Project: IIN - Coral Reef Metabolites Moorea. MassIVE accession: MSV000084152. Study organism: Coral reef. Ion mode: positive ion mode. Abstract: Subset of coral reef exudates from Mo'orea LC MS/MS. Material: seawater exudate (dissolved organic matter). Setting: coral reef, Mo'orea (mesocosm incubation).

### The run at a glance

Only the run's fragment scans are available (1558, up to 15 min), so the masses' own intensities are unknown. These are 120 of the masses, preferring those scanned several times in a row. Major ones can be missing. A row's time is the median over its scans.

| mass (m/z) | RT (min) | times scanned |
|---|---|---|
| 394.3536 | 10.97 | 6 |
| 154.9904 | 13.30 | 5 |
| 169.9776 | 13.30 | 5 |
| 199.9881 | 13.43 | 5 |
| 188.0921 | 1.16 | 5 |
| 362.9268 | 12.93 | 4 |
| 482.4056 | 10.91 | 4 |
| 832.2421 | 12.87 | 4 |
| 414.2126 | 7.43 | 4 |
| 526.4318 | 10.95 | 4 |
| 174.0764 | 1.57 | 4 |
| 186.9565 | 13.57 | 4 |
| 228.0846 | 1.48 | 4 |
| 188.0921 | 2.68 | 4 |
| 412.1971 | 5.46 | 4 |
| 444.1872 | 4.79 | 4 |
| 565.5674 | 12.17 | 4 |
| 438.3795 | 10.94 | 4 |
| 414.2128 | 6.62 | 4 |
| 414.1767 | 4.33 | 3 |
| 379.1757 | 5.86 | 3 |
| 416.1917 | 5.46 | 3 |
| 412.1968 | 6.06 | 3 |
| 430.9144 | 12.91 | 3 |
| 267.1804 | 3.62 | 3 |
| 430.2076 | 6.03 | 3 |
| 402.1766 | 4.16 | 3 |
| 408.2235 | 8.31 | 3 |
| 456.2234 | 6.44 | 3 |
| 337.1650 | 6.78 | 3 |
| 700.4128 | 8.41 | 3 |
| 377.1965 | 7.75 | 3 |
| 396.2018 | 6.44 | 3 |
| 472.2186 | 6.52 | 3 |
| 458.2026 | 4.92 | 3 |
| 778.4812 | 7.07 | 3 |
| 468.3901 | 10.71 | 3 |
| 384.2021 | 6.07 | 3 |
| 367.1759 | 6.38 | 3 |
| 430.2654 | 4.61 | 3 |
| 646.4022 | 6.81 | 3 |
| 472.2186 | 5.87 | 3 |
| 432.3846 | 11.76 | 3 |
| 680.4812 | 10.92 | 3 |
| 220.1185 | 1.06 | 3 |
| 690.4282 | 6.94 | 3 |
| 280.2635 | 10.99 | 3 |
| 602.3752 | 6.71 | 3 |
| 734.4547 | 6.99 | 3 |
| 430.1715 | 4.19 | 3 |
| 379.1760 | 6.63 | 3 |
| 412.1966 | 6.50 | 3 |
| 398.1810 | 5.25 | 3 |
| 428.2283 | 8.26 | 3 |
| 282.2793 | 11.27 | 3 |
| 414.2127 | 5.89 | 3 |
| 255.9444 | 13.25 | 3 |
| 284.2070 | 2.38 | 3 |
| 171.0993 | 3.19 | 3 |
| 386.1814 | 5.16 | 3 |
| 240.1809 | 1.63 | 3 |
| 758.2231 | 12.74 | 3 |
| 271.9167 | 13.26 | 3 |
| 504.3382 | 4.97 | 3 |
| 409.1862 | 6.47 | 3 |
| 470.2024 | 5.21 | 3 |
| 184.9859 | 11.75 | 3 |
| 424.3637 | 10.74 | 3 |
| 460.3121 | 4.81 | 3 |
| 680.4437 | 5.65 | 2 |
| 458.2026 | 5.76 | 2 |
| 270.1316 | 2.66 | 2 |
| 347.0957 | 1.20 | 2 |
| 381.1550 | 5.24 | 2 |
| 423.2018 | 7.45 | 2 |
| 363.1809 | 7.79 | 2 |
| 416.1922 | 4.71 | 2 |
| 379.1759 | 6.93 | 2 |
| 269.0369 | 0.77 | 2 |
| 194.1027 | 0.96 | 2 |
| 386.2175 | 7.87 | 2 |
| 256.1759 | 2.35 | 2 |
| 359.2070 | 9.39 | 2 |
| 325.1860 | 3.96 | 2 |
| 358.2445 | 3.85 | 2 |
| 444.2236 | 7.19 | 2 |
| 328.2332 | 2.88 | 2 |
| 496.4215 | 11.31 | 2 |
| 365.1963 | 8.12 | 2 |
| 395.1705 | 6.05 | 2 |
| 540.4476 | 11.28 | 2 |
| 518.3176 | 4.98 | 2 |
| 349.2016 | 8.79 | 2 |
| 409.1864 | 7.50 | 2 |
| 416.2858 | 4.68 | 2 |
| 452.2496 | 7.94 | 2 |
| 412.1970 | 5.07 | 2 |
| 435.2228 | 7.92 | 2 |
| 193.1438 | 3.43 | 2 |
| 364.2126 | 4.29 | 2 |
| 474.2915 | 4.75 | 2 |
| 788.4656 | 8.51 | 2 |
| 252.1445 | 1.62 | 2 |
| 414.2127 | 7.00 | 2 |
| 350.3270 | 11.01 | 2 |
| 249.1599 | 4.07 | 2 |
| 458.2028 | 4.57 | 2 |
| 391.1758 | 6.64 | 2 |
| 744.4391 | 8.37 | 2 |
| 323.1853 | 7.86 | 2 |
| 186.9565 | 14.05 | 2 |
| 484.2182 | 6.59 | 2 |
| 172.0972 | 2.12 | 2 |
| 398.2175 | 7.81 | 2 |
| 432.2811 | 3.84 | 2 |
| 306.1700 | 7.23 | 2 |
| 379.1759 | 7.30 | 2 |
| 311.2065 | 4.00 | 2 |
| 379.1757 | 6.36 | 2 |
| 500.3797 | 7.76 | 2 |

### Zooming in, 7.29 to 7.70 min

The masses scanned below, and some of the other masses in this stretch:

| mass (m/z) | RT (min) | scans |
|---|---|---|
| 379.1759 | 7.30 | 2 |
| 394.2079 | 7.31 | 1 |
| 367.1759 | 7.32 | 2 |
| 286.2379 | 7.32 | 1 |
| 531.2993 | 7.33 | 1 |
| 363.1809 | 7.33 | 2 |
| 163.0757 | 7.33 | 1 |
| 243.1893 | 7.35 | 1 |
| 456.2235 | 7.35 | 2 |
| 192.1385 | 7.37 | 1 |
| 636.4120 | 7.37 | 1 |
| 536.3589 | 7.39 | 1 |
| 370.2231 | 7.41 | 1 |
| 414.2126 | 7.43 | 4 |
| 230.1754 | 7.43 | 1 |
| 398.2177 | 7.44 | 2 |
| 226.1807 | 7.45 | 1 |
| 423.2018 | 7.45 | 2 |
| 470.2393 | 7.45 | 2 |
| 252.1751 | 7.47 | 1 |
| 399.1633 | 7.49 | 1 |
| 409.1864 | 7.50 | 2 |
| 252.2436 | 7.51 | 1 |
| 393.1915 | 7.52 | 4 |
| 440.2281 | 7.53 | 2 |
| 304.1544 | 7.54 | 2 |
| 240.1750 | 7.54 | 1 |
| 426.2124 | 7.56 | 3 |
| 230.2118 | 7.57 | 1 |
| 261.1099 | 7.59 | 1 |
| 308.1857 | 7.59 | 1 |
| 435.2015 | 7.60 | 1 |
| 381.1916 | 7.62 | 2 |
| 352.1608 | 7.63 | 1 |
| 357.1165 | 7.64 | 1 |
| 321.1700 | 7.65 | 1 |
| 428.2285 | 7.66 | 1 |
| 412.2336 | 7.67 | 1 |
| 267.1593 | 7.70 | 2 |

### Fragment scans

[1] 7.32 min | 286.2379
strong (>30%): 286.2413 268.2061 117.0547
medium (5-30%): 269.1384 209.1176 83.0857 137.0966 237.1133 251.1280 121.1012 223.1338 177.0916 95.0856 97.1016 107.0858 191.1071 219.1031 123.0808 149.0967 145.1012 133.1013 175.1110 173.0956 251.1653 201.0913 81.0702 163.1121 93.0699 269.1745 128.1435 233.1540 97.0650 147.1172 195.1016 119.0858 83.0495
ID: By mass alone: 128.1435 C8H18N+, 117.0547 C5H9O3+, 97.1016 C7H13+, 97.0650 C6H9O+, 95.0856 C7H11+, 83.0857 C6H11+, 83.0495 C5H7O+, 81.0702 C6H9+.

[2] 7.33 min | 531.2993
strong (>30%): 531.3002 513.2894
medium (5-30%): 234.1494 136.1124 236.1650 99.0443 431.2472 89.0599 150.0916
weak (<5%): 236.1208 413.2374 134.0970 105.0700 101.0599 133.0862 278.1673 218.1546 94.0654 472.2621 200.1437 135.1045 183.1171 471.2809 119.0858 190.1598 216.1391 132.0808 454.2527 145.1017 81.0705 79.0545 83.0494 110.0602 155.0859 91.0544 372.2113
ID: Mass differences fit H2O to 513.2894. By mass alone: 155.0859 C12H11+, 150.0916 C9H12NO+, 145.1017 C11H13+, 136.1124 C9H14N+, 134.0970 C9H12N+, 133.0862 C6H13O3+, 132.0808 C9H10N+, 119.0858 C9H11+, 110.0602 C6H8NO+, 105.0700 C8H9+, 101.0599 C5H9O2+, 99.0443 C5H7O2+, 94.0654 C6H8N+, 91.0544 C7H7+, 89.0599 C4H9O2+, 83.0494 C5H7O+, 81.0705 C6H9+, 79.0545 C6H7+. Possible markers: 89.0599 (polyethylene glycol unit).

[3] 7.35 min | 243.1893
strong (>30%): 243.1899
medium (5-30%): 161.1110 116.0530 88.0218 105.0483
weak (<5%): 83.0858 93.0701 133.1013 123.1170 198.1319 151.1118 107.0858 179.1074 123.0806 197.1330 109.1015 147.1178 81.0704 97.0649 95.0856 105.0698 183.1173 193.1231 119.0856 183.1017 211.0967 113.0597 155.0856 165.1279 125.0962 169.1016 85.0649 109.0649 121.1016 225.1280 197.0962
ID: Mass differences fit C2H7N to 198.1319. Candidate ion formulas, none certain: C13H27N2S+, score 0.69. If right, neutral C13H26N2S, [M+H]+. Under C13H27N2S+: fragments: 198.1319 C11H20NS+, 161.1110 C7H17N2S+, 133.1013 C10H13+, 123.1170 C9H15+, 121.1016 C9H13+, 119.0856 C9H11+, 116.0530 C5H10NS+, 109.1015 C8H13+, 107.0858 C8H11+, 105.0698 C8H9+, 105.0483 C3H9N2S+, 95.0856 C7H11+, 93.0701 C7H9+, 88.0218 C3H6NS+, 83.0858 C6H11+, 81.0704 C6H9+.

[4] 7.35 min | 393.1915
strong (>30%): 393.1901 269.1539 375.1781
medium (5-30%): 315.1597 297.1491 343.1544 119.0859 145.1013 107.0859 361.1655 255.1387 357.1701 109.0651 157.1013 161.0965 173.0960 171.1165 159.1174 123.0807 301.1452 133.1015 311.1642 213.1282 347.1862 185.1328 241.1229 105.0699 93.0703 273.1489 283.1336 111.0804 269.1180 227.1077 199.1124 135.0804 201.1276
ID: Likely formula C21H28O7 ([M+H]+, ion C21H29O7+).
Fragment ions: 393.1901 C21H29O7+ precursor; 361.1655 C20H25O6+ loss of CH4O; 357.1701 C21H25O5+ loss of 2 H2O; 347.1862 C20H27O5+ loss of CH2O2; 343.1544 C20H23O5+; 315.1597 C19H23O4+ loss of C2H6O3; 311.1642 C20H23O3+; 297.1491 C19H21O3+; 283.1336 C18H19O3+; 273.1489 C17H21O3+; 269.1539 C18H21O2+; 255.1387 C17H19O2+; 241.1229 C16H17O2+; 227.1077 C15H15O2+; 213.1282 C15H17O+; 201.1276 C14H17O+; 199.1124 C14H15O+; 185.1328 C14H17+; 173.0960 C12H13O+; 171.1165 C13H15+; 161.0965 C11H13O+; 159.1174 C12H15+; 157.1013 C12H13+; 145.1013 C11H13+; 135.0804 C9H11O+; 133.1015 C10H13+; 123.0807 C8H11O+; 119.0859 C9H11+; 111.0804 C7H11O+; 109.0651 C7H9O+; 107.0859 C8H11+; 105.0699 C8H9+; 93.0703 C7H9+

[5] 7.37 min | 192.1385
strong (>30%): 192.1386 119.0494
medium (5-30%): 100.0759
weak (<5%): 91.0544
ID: [M+H]+ of C12H17NO; best candidate, uncertain: DEET, CCN(CC)C(=O)c1cccc(C)c1.
Chance of each structure for C12H17NO [M+H]+: DEET, CCN(CC)C(=O)c1cccc(C)c1 (0.69); other (0.31)
Fragment ions: 192.1386 C12H18NO+ precursor; 119.0494 C8H7O+ loss of C4H11N; 100.0759 C5H10NO+ loss of C7H8

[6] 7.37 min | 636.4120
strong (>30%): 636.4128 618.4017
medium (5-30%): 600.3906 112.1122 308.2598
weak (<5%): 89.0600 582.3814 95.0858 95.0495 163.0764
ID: Best ion formula, uncertain: C35H58NO9+. This scan alone may not settle the call.
Fragment ions: 636.4128 C35H58NO9+ precursor; 618.4017 C35H56NO8+ loss of H2O; 600.3906 C35H54NO7+ loss of 2 H2O; 582.3814 C35H52NO6+ loss of 3 H2O; 308.2598 C19H34NO2+; 112.1122 C7H14N+; 95.0858 C7H11+

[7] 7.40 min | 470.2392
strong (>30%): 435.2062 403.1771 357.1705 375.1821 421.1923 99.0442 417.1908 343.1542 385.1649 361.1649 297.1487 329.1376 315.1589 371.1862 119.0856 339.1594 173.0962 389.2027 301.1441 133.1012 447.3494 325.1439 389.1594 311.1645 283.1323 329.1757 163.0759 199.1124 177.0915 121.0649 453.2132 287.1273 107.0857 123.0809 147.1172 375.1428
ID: Likely formula C23H32O9 ([M+NH4]+, ion C23H36NO9+).
Fragment ions: 453.2132 C23H33O9+ loss of NH3; 417.1908 C23H29O7+ loss of 2 H2O + NH3; 389.1594 C21H25O7+; 385.1649 C22H25O6+; 371.1862 C22H27O5+; 361.1649 C20H25O6+; 357.1705 C21H25O5+; 343.1542 C20H23O5+; 339.1594 C21H23O4+; 329.1757 C20H25O4+; 325.1439 C20H21O4+; 311.1645 C20H23O3+; 199.1124 C14H15O+; 177.0915 C11H13O2+; 173.0962 C12H13O+; 163.0759 C10H11O2+; 147.1172 C11H15+; 133.1012 C10H13+; 123.0809 C8H11O+; 121.0649 C8H9O+; 119.0856 C9H11+; 107.0857 C8H11+; 99.0442 C5H7O2+

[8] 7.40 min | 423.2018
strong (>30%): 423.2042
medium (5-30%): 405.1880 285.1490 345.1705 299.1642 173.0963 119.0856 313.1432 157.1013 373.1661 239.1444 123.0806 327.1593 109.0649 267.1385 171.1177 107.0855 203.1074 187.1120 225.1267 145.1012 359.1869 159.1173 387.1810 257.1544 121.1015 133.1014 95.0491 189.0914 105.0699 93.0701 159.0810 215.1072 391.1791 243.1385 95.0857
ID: Likely formula C22H30O8 ([M+H]+, ion C22H31O8+).
Fragment ions: 423.2042 C22H31O8+ precursor; 387.1810 C22H27O6+ loss of 2 H2O; 373.1661 C21H25O6+; 359.1869 C21H27O5+ loss of CH2O2 + H2O; 345.1705 C20H25O5+ loss of C2H6O3; 327.1593 C20H23O4+; 313.1432 C19H21O4+; 299.1642 C19H23O3+; 285.1490 C18H21O3+; 257.1544 C17H21O2+; 243.1385 C16H19O2+; 215.1072 C14H15O2+; 203.1074 C13H15O2+; 189.0914 C12H13O2+; 187.1120 C13H15O+; 173.0963 C12H13O+; 171.1177 C13H15+; 159.1173 C12H15+; 159.0810 C11H11O+; 157.1013 C12H13+; 145.1012 C11H13+; 133.1014 C10H13+; 123.0806 C8H11O+; 121.1015 C9H13+; 119.0856 C9H11+; 109.0649 C7H9O+; 107.0855 C8H11+; 105.0699 C8H9+; 95.0857 C7H11+; 95.0491 C6H7O+; 93.0701 C7H9+

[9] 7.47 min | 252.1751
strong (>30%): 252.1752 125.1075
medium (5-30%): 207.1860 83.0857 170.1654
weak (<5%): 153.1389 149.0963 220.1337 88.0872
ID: Unknown.

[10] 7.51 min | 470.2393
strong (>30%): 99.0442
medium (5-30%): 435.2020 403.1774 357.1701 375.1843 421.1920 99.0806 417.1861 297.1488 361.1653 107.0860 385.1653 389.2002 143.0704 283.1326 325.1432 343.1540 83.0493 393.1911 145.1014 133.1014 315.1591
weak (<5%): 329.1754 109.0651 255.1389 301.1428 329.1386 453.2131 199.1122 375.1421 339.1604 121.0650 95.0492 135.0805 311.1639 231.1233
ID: Best ion formula, uncertain: C23H36NO9+.
Fragment ions: 453.2131 C23H33O9+ loss of NH3; 435.2020 C23H31O8+ loss of H2O + NH3; 393.1911 C21H29O7+ loss of C2H7NO2; 385.1653 C22H25O6+; 361.1653 C20H25O6+; 357.1701 C21H25O5+; 343.1540 C20H23O5+; 339.1604 C21H23O4+; 329.1754 C20H25O4+; 325.1432 C20H21O4+; 311.1639 C20H23O3+; 255.1389 C17H19O2+; 231.1233 C11H19O5+; 199.1122 C14H15O+; 145.1014 C11H13+; 143.0704 C7H11O3+; 135.0805 C9H11O+; 133.1014 C10H13+; 121.0650 C8H9O+; 109.0651 C7H9O+; 107.0860 C8H11+; 99.0806 C6H11O+; 99.0442 C5H7O2+; 95.0492 C6H7O+; 83.0493 C5H7O+

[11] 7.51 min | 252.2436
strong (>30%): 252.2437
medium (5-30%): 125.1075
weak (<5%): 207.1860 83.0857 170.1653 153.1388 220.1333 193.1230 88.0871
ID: [M+H]+ of C15H29N3; best candidate, uncertain: 2,3-dicyclohexyl-1,1-dimethylguanidine, CN(C)C(=NC1CCCCC1)NC1CCCCC1.
Chance of each structure for C15H29N3 [M+H]+: 2,3-dicyclohexyl-1,1-dimethylguanidine, CN(C)C(=NC1CCCCC1)NC1CCCCC1 (0.51); other (0.49)
Fragment ions: 252.2437 C15H30N3+ precursor; 207.1860 C13H23N2+ loss of C2H7N; 170.1653 C9H20N3+ loss of C6H10; 153.1388 C9H17N2+ loss of C6H13N; 125.1075 C7H13N2+; 83.0857 C6H11+

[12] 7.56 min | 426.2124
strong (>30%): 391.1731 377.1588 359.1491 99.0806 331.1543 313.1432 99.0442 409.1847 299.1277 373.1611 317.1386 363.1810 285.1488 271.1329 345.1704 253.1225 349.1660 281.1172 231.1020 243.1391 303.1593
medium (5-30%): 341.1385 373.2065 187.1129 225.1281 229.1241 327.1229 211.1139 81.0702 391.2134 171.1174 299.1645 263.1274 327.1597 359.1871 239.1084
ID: Likely formula C21H28O8 ([M+NH4]+, ion C21H32NO8+).
Fragment ions: 377.1588 C20H25O7+; 363.1810 C20H27O6+ loss of CH5NO2; 359.1491 C20H23O6+; 349.1660 C19H25O6+ loss of C2H7NO2; 345.1704 C20H25O5+; 341.1385 C20H21O5+; 331.1543 C19H23O5+; 327.1597 C20H23O4+; 327.1229 C19H19O5+; 317.1386 C18H21O5+; 313.1432 C19H21O4+; 303.1593 C18H23O4+; 299.1645 C19H23O3+; 299.1277 C18H19O4+; 285.1488 C18H21O3+; 281.1172 C18H17O3+; 263.1274 C15H19O4+; 243.1391 C16H19O2+; 231.1020 C14H15O3+; 225.1281 C16H17O+; 187.1129 C13H15O+; 171.1174 C13H15+; 99.0806 C6H11O+; 99.0442 C5H7O2+; 81.0702 C6H9+

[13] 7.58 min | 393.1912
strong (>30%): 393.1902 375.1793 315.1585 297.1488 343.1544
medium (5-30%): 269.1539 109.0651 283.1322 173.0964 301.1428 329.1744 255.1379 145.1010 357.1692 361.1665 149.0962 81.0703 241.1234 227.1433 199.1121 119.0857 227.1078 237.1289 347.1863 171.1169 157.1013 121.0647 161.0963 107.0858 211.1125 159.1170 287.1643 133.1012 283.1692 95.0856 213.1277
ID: Likely formula C21H28O7 ([M+H]+, ion C21H29O7+).
Fragment ions: 393.1902 C21H29O7+ precursor; 357.1692 C21H25O5+ loss of 2 H2O; 347.1863 C20H27O5+ loss of CH2O2; 343.1544 C20H23O5+; 329.1744 C20H25O4+ loss of CH2O2 + H2O; 315.1585 C19H23O4+ loss of C2H6O3; 297.1488 C19H21O3+; 287.1643 C18H23O3+; 283.1692 C19H23O2+; 269.1539 C18H21O2+; 255.1379 C17H19O2+; 241.1234 C16H17O2+; 227.1433 C16H19O+; 227.1078 C15H15O2+; 213.1277 C15H17O+; 211.1125 C15H15O+; 199.1121 C14H15O+; 173.0964 C12H13O+; 171.1169 C13H15+; 161.0963 C11H13O+; 159.1170 C12H15+; 157.1013 C12H13+; 149.0962 C10H13O+; 145.1010 C11H13+; 133.1012 C10H13+; 121.0647 C8H9O+; 119.0857 C9H11+; 109.0651 C7H9O+; 107.0858 C8H11+; 95.0856 C7H11+; 81.0703 C6H9+

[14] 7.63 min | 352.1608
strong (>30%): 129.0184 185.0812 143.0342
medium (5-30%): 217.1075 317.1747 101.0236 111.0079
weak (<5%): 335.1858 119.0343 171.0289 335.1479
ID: Tentatively CCCCOC(=O)COC(=O)CC(O)(CC(=O)OC)C(=O)OC or a related isomer (C14H22O9, [M+NH4]+).
Fragment ions: 217.1075 C10H17O5+; 185.0812 C9H13O4+; 143.0342 C6H7O4+; 129.0184 C5H5O4+; 111.0079 C5H3O3+; 101.0236 C4H5O3+

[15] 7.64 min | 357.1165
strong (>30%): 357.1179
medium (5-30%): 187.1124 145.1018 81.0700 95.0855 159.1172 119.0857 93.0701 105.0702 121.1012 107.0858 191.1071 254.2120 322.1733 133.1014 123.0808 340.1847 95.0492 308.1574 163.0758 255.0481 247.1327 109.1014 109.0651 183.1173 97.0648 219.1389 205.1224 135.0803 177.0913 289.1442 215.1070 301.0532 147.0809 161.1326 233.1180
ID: Comes out with scan 14, and together they fit one molecule, C14H22O9, as [M+NH4]+ there and [M+Na]+ here. Tentatively CCCCOC(=O)COC(=O)CC(O)(CC(=O)OC)C(=O)OC or a related isomer (C14H22O9, [M+Na]+). Another ion of the same compound would help confirm this.
Fragment ions: 357.1179 C14H22NaO9+ precursor; 301.0532 C10H14NaO9+ loss of C4H8; 255.0481 C9H12NaO7+; 205.1224 C13H17O2+; 191.1071 C12H15O2+; 187.1124 C13H15O+; 177.0913 C11H13O2+; 163.0758 C10H11O2+; 161.1326 C12H17+; 159.1172 C12H15+; 147.0809 C10H11O+; 145.1018 C11H13+; 135.0803 C9H11O+; 133.1014 C10H13+; 123.0808 C8H11O+; 121.1012 C9H13+; 119.0857 C9H11+; 109.1014 C8H13+; 109.0651 C7H9O+; 107.0858 C8H11+; 105.0702 C8H9+; 97.0648 C6H9O+; 95.0855 C7H11+; 95.0492 C6H7O+; 93.0701 C7H9+; 81.0700 C6H9+

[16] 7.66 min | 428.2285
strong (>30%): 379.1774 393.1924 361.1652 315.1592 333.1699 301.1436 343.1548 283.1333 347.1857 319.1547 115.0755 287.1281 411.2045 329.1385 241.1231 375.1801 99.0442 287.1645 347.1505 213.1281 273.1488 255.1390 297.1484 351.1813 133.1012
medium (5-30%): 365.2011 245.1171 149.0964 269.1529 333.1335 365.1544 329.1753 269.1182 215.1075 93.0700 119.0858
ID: Likely formula C21H30O8 ([M+NH4]+, ion C21H34NO8+).
Fragment ions: 393.1924 C21H29O7+ loss of H2O + NH3; 375.1801 C21H27O6+ loss of 2 H2O + NH3; 361.1652 C20H25O6+; 351.1813 C19H27O6+ loss of C2H7NO2; 347.1857 C20H27O5+; 347.1505 C19H23O6+; 343.1548 C20H23O5+; 333.1699 C19H25O5+; 333.1335 C18H21O6+; 329.1753 C20H25O4+; 329.1385 C19H21O5+; 319.1547 C18H23O5+; 315.1592 C19H23O4+; 301.1436 C18H21O4+; 297.1484 C19H21O3+; 287.1645 C18H23O3+; 283.1333 C18H19O3+; 215.1075 C14H15O2+; 213.1281 C15H17O+; 149.0964 C10H13O+; 133.1012 C10H13+; 119.0858 C9H11+; 115.0755 C6H11O2+; 99.0442 C5H7O2+; 93.0700 C7H9+

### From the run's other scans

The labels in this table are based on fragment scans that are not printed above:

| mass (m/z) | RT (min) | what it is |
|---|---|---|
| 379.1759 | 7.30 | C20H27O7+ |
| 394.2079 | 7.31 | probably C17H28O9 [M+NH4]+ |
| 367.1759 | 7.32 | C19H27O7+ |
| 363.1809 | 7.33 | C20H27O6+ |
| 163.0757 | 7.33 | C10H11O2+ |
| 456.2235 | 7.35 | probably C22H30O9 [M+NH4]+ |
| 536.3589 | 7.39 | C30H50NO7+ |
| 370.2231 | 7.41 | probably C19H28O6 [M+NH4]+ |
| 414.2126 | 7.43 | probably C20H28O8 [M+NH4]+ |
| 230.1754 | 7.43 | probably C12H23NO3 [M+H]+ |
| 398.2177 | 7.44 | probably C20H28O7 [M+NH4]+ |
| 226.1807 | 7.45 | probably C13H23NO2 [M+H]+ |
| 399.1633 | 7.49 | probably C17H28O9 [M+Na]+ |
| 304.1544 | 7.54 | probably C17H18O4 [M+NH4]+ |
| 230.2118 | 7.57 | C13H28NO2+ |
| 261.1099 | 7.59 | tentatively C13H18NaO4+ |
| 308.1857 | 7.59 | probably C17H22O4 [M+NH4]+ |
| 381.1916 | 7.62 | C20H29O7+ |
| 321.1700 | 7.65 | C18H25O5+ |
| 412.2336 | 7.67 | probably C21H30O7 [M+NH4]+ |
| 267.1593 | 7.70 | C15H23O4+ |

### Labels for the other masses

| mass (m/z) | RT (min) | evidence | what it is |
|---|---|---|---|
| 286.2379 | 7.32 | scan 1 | no label |
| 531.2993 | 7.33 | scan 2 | no label |
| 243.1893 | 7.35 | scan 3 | no label |
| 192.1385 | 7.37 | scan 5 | tentatively DEET, C12H17NO [M+H]+ |
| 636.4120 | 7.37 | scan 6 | tentatively C35H58NO9+ |
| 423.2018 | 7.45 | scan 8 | probably C22H30O8 [M+H]+ |
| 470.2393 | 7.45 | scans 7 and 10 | probably C23H32O9 [M+NH4]+ |
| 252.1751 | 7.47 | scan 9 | no label |
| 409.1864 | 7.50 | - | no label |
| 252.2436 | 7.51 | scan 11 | tentatively 2,3-dicyclohexyl-1,1-dimethylguanidine, C15H29N3 [M+H]+, usually a lab contaminant |
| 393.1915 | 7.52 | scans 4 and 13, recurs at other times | probably C21H28O7 [M+H]+ (perhaps background, or a peak's tail) |
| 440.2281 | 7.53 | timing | probably [M+NH4]+ of the molecule that gives 423.2018 (C22H30O8) |
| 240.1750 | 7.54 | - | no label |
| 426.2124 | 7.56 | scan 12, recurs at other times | probably C21H28O8 [M+NH4]+ (perhaps background, or a peak's tail) |
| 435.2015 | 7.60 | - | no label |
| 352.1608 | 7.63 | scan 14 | tentatively CCCCOC(=O)COC(=O)CC(O)(CC(=O)OC)C(=O)OC or an isomer, C14H22O9 [M+NH4]+, usually a lab contaminant |
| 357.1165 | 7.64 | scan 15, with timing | probably [M+Na]+ of the molecule that gives 352.1608 (tentatively CCCCOC(=O)COC(=O)CC(O)(CC(=O)OC)C(=O)OC or an isomer), usually a lab contaminant |
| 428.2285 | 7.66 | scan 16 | probably C21H30O8 [M+NH4]+ |

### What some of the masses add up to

- At 7.45 min, 2 masses probably come from one molecule, C22H30O8: 423.2018 [M+H]+ and 440.2281 [M+NH4]+.
- At 7.63 min, 2 masses probably come from one molecule, tentatively CCCCOC(=O)COC(=O)CC(O)(CC(=O)OC)C(=O)OC or an isomer (C14H22O9), usually a lab contaminant: 352.1608 [M+NH4]+ and 357.1165 [M+Na]+.